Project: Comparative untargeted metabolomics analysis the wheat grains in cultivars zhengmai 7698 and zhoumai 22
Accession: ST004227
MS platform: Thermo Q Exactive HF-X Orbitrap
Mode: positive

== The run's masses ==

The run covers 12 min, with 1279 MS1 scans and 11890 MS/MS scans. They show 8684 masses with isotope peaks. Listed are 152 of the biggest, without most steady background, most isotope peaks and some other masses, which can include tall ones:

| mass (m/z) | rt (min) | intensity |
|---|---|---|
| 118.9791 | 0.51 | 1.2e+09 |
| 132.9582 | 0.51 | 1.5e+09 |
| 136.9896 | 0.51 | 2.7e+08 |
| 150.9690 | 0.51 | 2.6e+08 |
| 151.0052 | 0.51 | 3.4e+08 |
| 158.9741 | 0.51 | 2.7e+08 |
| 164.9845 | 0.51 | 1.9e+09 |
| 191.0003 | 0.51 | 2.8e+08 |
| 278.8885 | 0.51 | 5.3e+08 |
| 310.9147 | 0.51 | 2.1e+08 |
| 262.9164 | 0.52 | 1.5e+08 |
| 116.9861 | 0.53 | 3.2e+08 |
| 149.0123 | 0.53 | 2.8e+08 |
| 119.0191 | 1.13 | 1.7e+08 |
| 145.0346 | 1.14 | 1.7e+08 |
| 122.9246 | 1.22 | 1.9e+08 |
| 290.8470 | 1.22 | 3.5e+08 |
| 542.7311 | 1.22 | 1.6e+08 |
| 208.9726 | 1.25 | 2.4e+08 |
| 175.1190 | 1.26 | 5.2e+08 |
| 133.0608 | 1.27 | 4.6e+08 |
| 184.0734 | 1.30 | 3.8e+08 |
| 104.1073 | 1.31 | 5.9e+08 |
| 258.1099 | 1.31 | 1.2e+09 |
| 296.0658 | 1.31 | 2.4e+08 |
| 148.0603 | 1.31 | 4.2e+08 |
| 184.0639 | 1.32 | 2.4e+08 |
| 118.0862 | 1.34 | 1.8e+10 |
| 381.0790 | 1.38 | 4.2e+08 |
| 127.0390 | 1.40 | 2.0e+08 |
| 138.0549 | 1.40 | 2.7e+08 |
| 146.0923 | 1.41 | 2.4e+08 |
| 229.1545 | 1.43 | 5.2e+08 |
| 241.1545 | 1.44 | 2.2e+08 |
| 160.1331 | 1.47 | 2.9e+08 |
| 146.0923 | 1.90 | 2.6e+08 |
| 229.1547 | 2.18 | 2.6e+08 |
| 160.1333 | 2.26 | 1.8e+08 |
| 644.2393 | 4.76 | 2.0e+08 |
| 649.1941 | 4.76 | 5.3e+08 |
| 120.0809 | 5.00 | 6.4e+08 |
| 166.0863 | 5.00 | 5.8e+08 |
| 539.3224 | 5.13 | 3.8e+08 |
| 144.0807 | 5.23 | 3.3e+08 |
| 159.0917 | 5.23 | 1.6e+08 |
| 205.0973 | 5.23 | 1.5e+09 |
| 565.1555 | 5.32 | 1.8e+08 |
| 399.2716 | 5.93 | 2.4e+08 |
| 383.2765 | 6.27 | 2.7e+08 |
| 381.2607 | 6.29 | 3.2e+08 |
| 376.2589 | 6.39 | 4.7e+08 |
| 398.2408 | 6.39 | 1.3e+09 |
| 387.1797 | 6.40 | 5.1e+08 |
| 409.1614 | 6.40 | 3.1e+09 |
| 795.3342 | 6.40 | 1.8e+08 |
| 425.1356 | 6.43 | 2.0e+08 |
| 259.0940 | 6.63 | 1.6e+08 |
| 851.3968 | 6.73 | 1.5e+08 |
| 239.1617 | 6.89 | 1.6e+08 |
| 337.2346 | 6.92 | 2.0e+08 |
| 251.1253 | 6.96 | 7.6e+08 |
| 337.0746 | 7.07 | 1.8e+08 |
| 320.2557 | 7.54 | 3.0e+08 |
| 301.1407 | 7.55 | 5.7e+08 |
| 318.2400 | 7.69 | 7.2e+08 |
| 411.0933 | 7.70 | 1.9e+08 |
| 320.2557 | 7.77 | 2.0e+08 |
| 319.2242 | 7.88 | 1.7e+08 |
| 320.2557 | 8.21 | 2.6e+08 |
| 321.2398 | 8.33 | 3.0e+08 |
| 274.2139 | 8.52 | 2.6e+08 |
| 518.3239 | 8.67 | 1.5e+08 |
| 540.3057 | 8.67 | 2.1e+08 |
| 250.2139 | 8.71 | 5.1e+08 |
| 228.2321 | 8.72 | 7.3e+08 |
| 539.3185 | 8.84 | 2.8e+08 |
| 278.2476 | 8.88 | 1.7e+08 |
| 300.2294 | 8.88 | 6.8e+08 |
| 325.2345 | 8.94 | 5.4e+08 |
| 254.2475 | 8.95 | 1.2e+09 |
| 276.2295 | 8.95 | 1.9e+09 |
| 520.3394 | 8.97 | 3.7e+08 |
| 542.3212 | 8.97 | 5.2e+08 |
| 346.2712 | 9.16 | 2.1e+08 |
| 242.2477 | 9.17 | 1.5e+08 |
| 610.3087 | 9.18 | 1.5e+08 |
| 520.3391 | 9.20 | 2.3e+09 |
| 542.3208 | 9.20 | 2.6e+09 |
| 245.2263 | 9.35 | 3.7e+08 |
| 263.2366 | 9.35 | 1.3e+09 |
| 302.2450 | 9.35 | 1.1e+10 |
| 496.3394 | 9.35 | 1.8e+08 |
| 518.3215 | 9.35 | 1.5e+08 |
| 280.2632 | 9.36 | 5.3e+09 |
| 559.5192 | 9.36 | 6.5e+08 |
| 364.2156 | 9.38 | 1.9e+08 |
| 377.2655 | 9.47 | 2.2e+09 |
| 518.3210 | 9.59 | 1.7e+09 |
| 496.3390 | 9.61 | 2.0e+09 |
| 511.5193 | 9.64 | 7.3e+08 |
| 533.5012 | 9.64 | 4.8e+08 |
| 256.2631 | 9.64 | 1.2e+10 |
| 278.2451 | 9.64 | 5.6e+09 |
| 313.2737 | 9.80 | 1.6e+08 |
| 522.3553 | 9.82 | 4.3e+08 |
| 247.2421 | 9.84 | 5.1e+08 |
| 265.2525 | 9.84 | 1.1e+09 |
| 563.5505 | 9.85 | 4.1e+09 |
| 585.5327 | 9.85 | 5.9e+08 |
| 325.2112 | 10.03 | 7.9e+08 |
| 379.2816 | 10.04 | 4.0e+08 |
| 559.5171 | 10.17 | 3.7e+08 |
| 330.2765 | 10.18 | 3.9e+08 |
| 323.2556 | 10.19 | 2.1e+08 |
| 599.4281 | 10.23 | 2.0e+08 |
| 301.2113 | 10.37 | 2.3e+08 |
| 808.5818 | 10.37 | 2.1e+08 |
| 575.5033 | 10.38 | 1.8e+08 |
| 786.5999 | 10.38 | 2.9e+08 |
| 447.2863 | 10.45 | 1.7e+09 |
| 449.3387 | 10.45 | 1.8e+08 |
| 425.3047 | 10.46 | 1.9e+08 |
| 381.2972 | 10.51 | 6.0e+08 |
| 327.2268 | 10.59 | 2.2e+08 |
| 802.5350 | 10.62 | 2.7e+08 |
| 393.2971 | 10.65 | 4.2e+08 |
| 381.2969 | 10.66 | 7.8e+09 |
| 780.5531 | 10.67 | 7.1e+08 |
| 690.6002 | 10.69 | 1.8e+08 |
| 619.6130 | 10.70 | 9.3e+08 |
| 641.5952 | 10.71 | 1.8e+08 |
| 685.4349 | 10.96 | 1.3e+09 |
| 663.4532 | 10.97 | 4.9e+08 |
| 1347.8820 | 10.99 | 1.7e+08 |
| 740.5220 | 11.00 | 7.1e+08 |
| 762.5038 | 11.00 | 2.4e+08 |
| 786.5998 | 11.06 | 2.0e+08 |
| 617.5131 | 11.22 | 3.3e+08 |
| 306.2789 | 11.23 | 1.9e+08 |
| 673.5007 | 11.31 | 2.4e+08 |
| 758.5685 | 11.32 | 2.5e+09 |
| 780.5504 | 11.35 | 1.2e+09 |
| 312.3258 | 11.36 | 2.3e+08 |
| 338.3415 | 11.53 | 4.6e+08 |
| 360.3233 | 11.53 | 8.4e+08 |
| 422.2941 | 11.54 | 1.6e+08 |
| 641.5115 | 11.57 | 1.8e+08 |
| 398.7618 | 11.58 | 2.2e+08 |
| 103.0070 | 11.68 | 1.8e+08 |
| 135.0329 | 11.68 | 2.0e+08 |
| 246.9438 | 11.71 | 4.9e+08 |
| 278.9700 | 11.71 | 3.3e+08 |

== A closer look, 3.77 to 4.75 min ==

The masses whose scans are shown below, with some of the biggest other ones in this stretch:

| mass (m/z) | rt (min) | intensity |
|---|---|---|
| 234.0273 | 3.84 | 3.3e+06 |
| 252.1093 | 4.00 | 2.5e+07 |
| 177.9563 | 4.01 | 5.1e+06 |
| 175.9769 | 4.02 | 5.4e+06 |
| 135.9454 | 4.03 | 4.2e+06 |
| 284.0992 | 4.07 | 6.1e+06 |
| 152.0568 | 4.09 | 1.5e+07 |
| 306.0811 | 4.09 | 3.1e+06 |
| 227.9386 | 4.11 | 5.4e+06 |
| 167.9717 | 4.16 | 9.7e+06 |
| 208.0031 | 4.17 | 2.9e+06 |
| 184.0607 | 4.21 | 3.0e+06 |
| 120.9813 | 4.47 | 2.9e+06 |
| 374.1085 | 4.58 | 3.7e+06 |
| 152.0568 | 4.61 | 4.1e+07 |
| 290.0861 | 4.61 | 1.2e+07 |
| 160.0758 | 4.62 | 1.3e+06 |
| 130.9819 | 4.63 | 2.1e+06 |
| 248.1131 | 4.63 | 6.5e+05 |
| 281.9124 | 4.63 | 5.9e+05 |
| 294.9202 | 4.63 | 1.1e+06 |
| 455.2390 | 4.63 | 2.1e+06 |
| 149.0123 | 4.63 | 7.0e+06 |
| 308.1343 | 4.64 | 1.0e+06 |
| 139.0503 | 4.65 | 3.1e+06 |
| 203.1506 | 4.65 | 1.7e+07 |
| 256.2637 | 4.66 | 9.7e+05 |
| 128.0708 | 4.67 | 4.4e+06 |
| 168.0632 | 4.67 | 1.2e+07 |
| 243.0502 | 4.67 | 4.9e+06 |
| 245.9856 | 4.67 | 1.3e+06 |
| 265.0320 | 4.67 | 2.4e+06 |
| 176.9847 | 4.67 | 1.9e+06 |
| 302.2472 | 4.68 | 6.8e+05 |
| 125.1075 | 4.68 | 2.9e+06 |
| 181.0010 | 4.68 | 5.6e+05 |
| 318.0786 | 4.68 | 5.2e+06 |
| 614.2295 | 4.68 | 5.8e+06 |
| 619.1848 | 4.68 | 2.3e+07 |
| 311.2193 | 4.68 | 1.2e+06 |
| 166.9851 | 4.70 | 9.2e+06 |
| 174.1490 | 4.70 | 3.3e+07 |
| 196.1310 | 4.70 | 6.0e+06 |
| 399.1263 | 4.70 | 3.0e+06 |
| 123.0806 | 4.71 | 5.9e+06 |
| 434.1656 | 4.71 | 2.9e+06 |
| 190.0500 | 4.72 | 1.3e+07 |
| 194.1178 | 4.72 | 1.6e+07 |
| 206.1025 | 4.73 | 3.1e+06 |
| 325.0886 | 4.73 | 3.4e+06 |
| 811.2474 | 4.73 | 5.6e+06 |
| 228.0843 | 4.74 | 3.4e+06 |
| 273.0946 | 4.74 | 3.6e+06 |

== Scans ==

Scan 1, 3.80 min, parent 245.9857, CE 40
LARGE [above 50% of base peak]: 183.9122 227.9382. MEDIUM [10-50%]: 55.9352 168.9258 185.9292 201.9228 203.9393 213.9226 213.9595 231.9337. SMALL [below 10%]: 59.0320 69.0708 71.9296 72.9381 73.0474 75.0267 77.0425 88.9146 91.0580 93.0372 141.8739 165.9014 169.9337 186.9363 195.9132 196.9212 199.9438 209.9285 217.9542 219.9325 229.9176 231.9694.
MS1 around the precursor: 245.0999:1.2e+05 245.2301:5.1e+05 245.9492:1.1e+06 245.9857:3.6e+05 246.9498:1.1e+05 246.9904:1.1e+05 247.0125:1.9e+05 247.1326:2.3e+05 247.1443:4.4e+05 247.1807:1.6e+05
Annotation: Likely inorganic or metal-containing ion. The spectrum may be mixed.

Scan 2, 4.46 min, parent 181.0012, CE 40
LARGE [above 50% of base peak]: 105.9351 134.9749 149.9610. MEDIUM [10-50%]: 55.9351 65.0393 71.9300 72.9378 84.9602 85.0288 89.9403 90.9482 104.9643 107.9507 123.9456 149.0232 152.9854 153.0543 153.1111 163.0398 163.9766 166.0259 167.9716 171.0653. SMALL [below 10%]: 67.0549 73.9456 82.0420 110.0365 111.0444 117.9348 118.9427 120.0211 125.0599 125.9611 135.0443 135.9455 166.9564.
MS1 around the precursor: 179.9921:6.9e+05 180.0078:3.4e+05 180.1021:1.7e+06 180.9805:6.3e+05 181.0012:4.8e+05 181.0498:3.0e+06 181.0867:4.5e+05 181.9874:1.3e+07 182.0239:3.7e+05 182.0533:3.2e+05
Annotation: Formula: undetermined. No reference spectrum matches. The spectrum may be mixed.

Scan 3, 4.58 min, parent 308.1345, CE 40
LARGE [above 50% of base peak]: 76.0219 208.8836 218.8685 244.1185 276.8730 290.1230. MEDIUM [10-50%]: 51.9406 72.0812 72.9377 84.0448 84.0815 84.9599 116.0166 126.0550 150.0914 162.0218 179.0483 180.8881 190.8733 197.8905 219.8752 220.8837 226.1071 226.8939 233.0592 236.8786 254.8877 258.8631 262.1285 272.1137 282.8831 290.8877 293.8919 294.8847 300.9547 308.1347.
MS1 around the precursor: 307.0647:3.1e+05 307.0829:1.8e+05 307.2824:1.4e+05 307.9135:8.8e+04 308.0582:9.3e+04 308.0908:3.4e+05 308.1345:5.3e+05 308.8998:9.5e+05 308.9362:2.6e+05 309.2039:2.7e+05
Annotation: Composition C12H22NO8+; not identified further. A better scan would help confirm this. Much of the strong signal is not assigned to this ion.

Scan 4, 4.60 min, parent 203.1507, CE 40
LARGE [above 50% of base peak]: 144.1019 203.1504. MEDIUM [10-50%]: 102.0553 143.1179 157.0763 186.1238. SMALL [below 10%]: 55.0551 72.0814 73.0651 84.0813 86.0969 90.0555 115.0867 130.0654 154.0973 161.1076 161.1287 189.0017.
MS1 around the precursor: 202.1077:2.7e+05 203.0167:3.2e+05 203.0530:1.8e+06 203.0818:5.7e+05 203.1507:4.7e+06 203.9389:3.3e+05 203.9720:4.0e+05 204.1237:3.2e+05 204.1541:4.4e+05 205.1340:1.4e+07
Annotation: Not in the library, but it fragments like a known compound (C=CC(=O)NCCCCN=C(N)N) offset by +18.0106 = +H2O. (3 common, 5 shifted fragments) Ion formula C8H19N4O2+. The scaffold is a hypothesis.
Fragment ions: m/z 203.1504 C8H19N4O2+ (precursor) | m/z 186.1238 C8H16N3O2+ | m/z 161.1287 C7H17N2O2+ | m/z 144.1019 C7H14NO2+ | m/z 143.1179 C7H15N2O+ | m/z 115.0867 C5H11N2O+ | m/z 102.0553 C4H8NO2+ | m/z 72.0814 C4H10N+

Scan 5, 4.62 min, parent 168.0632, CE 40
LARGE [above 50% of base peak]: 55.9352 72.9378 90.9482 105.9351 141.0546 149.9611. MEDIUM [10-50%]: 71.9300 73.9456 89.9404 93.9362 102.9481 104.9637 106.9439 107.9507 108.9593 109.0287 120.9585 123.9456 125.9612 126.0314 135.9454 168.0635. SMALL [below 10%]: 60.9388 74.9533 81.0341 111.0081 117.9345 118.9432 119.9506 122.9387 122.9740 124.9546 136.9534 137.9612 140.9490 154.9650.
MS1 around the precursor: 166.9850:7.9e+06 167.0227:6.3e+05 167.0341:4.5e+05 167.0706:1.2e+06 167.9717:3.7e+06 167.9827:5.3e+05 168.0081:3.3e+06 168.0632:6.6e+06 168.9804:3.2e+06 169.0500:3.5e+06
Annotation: Likely inorganic or metal-containing ion. The spectrum may be mixed.

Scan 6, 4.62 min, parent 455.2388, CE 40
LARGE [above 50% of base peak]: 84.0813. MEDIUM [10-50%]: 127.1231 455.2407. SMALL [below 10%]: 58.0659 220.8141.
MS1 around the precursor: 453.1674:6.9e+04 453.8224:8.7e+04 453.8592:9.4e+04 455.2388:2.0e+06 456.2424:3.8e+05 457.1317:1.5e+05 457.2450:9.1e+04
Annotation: Candidate ion formulas, none certain: C22H35N2O8+, score 0.72. Top candidate: [M+H]+ of C22H34N2O8. If C22H35N2O8+: peaks explained: 127.1231 C7H15N2+, 84.0813 C5H10N+. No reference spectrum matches.

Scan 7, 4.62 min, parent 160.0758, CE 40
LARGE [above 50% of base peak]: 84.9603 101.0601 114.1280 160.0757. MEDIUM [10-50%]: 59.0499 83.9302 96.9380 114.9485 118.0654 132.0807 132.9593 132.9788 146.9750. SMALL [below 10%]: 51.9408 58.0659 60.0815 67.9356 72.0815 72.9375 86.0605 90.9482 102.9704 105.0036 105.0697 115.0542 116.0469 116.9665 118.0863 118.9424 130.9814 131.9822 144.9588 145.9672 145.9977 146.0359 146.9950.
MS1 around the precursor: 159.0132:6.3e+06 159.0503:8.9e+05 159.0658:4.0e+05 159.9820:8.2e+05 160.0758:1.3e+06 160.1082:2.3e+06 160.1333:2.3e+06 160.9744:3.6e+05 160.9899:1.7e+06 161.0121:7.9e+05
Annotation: Best ion formula, uncertain: C10H10NO+. May be an in-source fragment. Much of the strong signal is not assigned to this ion. The spectrum may be mixed.

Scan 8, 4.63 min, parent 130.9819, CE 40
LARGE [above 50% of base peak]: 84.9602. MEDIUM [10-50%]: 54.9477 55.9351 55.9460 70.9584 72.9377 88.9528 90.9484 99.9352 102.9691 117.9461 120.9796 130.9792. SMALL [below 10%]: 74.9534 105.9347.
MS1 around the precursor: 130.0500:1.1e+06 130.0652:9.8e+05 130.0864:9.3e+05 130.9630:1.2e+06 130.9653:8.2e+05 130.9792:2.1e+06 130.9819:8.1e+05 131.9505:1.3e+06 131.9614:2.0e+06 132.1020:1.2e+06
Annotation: Likely inorganic or metal-containing ion. The spectrum may be mixed.

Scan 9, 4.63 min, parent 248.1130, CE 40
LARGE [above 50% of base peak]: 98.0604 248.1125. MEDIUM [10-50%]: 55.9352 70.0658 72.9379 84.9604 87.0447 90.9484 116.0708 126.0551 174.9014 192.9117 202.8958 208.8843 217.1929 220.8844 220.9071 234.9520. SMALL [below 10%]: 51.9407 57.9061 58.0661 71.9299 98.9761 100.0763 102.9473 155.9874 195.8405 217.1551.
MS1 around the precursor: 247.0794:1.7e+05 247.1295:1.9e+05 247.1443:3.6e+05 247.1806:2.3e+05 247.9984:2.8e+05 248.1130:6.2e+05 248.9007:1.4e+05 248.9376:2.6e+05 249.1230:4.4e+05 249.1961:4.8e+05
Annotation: Best ion formula, uncertain: C10H18NO6+. The spectrum may be mixed.

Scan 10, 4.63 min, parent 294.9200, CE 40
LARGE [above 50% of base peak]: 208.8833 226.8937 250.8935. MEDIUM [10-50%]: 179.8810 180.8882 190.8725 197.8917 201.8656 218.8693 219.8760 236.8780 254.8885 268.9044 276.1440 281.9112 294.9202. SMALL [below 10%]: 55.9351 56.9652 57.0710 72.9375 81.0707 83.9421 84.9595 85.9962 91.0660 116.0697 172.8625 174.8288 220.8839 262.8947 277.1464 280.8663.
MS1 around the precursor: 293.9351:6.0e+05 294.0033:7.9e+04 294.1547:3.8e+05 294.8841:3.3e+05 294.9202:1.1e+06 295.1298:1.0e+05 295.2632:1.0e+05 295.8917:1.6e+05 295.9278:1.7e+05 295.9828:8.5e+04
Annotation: Likely inorganic or metal-containing ion.

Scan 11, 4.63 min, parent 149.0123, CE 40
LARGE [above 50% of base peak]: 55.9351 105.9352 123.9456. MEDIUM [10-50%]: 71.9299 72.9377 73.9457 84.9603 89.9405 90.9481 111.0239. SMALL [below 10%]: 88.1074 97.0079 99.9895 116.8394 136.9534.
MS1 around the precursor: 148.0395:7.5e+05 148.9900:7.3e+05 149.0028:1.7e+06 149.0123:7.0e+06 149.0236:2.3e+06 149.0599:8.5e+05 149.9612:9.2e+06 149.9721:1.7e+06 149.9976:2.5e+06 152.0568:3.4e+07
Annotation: Likely inorganic or metal-containing ion. The spectrum may be mixed.

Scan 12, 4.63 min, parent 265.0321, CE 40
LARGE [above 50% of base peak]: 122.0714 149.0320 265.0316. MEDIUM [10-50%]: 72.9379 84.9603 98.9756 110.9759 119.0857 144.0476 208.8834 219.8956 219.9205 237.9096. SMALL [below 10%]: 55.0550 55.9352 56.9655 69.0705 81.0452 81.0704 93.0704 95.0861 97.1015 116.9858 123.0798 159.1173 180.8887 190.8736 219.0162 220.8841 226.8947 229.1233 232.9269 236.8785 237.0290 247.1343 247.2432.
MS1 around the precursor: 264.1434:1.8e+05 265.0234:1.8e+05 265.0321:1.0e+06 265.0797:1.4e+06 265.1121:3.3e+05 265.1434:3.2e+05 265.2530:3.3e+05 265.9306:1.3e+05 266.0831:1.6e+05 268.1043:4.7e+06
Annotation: Composition C10H10NaO7+; not identified further. This ion alone may not settle the call. The spectrum may be mixed.

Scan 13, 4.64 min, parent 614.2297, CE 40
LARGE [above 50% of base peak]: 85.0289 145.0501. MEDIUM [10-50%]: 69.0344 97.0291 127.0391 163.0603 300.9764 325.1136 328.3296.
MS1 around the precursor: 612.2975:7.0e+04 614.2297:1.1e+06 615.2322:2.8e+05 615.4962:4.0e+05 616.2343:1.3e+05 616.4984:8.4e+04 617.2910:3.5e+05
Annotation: Composition C24H40NO17+; not identified further.
Fragment ions: m/z 325.1136 C12H21O10+ | m/z 163.0603 C6H11O5+ | m/z 145.0501 C6H9O4+ | m/z 127.0391 C6H7O3+ | m/z 97.0291 C5H5O2+ | m/z 85.0289 C4H5O2+ | m/z 69.0344 C4H5O+

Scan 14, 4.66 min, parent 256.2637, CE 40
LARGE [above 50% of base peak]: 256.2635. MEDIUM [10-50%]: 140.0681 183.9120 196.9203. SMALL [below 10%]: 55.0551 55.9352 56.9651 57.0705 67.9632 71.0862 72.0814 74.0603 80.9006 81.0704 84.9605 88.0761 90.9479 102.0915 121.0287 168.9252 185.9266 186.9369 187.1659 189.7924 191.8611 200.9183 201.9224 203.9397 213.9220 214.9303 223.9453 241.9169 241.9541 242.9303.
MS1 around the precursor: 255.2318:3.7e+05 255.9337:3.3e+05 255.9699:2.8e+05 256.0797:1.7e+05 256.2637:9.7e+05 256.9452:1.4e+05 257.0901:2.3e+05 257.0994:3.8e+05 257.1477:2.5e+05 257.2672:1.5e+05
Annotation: C16H34NO+; most likely C16H33NO as [M+H]+. No structure assigned. The spectrum may be mixed.

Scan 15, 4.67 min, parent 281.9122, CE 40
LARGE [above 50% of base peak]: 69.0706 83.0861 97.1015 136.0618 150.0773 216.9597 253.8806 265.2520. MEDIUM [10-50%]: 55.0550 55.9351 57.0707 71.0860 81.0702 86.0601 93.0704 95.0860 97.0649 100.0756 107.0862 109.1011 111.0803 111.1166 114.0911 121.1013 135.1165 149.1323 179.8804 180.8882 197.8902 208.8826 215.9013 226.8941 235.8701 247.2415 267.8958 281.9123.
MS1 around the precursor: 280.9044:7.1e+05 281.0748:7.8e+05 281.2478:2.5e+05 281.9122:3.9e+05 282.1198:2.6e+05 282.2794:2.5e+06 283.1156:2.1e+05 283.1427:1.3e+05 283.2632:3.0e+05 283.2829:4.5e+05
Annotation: Precursor loses C2H4 to 253.8806. Small ions: 81.0702 C6H9+, 71.0860 C5H11+, 69.0706 C5H9+, 57.0707 C4H9+, 55.0550 C4H7+. Formula: undetermined. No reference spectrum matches. The spectrum may be mixed.

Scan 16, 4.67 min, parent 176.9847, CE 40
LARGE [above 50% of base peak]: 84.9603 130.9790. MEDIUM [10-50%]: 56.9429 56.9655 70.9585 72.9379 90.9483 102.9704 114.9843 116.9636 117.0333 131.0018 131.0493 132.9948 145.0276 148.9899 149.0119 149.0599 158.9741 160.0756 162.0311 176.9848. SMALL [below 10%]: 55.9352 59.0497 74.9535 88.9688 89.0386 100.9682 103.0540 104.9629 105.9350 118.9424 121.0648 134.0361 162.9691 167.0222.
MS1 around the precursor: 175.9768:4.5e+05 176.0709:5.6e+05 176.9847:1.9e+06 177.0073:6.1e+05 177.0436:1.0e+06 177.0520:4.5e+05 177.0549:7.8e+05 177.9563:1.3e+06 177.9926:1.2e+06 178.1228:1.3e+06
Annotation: Precursor loses CO to 148.9899, CH2O2 to 130.9790. Formula: undetermined. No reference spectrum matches. The spectrum may be mixed.

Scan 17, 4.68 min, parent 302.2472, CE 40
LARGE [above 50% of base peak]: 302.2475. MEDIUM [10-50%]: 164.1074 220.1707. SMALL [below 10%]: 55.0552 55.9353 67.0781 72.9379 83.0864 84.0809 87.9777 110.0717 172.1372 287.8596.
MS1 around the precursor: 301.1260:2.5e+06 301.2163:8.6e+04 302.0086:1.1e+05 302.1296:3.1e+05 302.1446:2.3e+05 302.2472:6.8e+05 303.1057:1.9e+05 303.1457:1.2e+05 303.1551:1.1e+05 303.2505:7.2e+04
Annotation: Composition C20H32NO+; not identified further.
Fragment ions: m/z 302.2475 C20H32NO+ (precursor) | m/z 220.1707 C14H22NO+ | m/z 164.1074 C10H14NO+ | m/z 84.0809 C5H10N+ | m/z 83.0864 C6H11+ | m/z 55.0552 C4H7+

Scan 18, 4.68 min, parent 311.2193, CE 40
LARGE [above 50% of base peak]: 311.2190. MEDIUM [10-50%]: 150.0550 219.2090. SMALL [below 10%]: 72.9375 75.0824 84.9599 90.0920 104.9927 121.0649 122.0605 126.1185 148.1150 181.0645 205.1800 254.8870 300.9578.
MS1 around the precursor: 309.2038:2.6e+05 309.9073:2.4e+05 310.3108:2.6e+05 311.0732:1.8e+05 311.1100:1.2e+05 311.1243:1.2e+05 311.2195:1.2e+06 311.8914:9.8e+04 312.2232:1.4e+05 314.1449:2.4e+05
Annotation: Best ion formula, uncertain: C16H32NaO4+. This ion alone may not settle the call.

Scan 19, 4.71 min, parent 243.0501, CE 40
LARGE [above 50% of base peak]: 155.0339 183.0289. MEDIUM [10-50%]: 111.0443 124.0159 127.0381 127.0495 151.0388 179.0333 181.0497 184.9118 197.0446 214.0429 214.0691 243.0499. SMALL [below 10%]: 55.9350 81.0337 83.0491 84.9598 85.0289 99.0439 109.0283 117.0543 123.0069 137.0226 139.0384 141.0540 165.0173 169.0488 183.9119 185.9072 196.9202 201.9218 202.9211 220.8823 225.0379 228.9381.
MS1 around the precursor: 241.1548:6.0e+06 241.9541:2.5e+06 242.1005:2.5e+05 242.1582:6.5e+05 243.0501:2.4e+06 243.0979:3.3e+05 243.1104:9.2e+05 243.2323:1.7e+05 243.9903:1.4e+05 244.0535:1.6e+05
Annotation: Composition C10H11O7+; not identified further.
Fragment ions: m/z 243.0499 C10H11O7+ (precursor) | m/z 197.0446 C9H9O5+ | m/z 183.0289 C8H7O5+ | m/z 181.0497 C9H9O4+ | m/z 155.0339 C7H7O4+ | m/z 151.0388 C8H7O3+ | m/z 141.0540 C7H9O3+ | m/z 139.0384 C7H7O3+ | m/z 124.0159 C6H4O3+• | m/z 111.0443 C6H7O2+ | m/z 99.0439 C5H7O2+ | m/z 81.0337 C5H5O+

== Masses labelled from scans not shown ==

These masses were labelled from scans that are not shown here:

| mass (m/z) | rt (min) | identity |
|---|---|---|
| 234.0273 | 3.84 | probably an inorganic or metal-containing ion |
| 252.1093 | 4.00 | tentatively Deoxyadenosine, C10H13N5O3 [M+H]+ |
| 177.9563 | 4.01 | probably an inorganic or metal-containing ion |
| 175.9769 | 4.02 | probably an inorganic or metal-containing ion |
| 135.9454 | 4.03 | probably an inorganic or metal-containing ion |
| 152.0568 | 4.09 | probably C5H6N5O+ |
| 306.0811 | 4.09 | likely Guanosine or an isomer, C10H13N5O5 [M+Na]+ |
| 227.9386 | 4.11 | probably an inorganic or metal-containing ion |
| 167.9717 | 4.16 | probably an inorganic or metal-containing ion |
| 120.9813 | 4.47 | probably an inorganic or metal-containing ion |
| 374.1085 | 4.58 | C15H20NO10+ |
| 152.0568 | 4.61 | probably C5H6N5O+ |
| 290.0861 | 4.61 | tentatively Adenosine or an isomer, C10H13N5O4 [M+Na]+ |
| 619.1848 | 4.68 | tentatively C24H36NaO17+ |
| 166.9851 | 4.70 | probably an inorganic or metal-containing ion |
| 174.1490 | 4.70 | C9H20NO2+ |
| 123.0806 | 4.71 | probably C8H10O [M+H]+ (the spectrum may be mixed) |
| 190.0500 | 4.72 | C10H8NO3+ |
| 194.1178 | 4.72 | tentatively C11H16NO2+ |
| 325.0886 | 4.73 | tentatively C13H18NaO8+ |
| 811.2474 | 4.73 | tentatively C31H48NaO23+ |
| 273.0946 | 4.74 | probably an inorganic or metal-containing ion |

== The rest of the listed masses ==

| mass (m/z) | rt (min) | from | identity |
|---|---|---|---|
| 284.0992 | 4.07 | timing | probably [M+H]+ of the molecule that gives 306.0811 (likely Guanosine or an isomer) |
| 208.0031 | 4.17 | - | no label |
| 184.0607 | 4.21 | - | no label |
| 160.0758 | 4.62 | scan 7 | tentatively C10H10NO+ (the spectrum may be mixed) |
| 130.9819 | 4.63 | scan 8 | probably an inorganic or metal-containing ion |
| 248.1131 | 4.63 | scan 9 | tentatively C10H18NO6+ (the spectrum may be mixed) |
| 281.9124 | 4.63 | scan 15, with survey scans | probably an isotope peak of 279.9190 |
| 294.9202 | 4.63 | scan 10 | probably an inorganic or metal-containing ion |
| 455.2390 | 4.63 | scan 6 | no label |
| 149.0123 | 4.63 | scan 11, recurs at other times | probably an inorganic or metal-containing ion (perhaps background, or a peak's tail) |
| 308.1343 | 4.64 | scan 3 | probably C12H22NO8+ (the spectrum may be mixed) |
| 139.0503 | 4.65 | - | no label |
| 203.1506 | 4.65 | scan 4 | C8H19N4O2+ |
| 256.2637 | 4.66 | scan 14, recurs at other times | probably C16H33NO [M+H]+ (the spectrum may be mixed) (perhaps background, or a peak's tail) |
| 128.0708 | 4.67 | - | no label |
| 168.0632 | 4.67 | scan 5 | probably an inorganic or metal-containing ion |
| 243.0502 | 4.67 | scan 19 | C10H11O7+ |
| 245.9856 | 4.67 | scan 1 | probably an inorganic or metal-containing ion |
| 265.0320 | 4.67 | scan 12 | probably C10H10NaO7+ (the spectrum may be mixed) |
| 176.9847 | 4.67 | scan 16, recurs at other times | no label (perhaps background, or a peak's tail) |
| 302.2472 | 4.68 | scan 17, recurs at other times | C20H32NO+ (perhaps background, or a peak's tail) |
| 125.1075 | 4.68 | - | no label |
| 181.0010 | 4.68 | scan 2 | no label |
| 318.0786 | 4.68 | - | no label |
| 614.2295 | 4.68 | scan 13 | C24H40NO17+ |
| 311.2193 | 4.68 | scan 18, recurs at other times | tentatively C16H32NaO4+ (perhaps background, or a peak's tail) |
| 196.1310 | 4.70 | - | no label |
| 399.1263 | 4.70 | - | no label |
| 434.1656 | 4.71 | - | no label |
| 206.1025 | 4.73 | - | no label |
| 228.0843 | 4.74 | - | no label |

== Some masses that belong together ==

- At 4.09 min, 2 masses probably come from one molecule, likely Guanosine or an isomer (C10H13N5O5): 306.0811 [M+Na]+ and 284.0992 [M+H]+.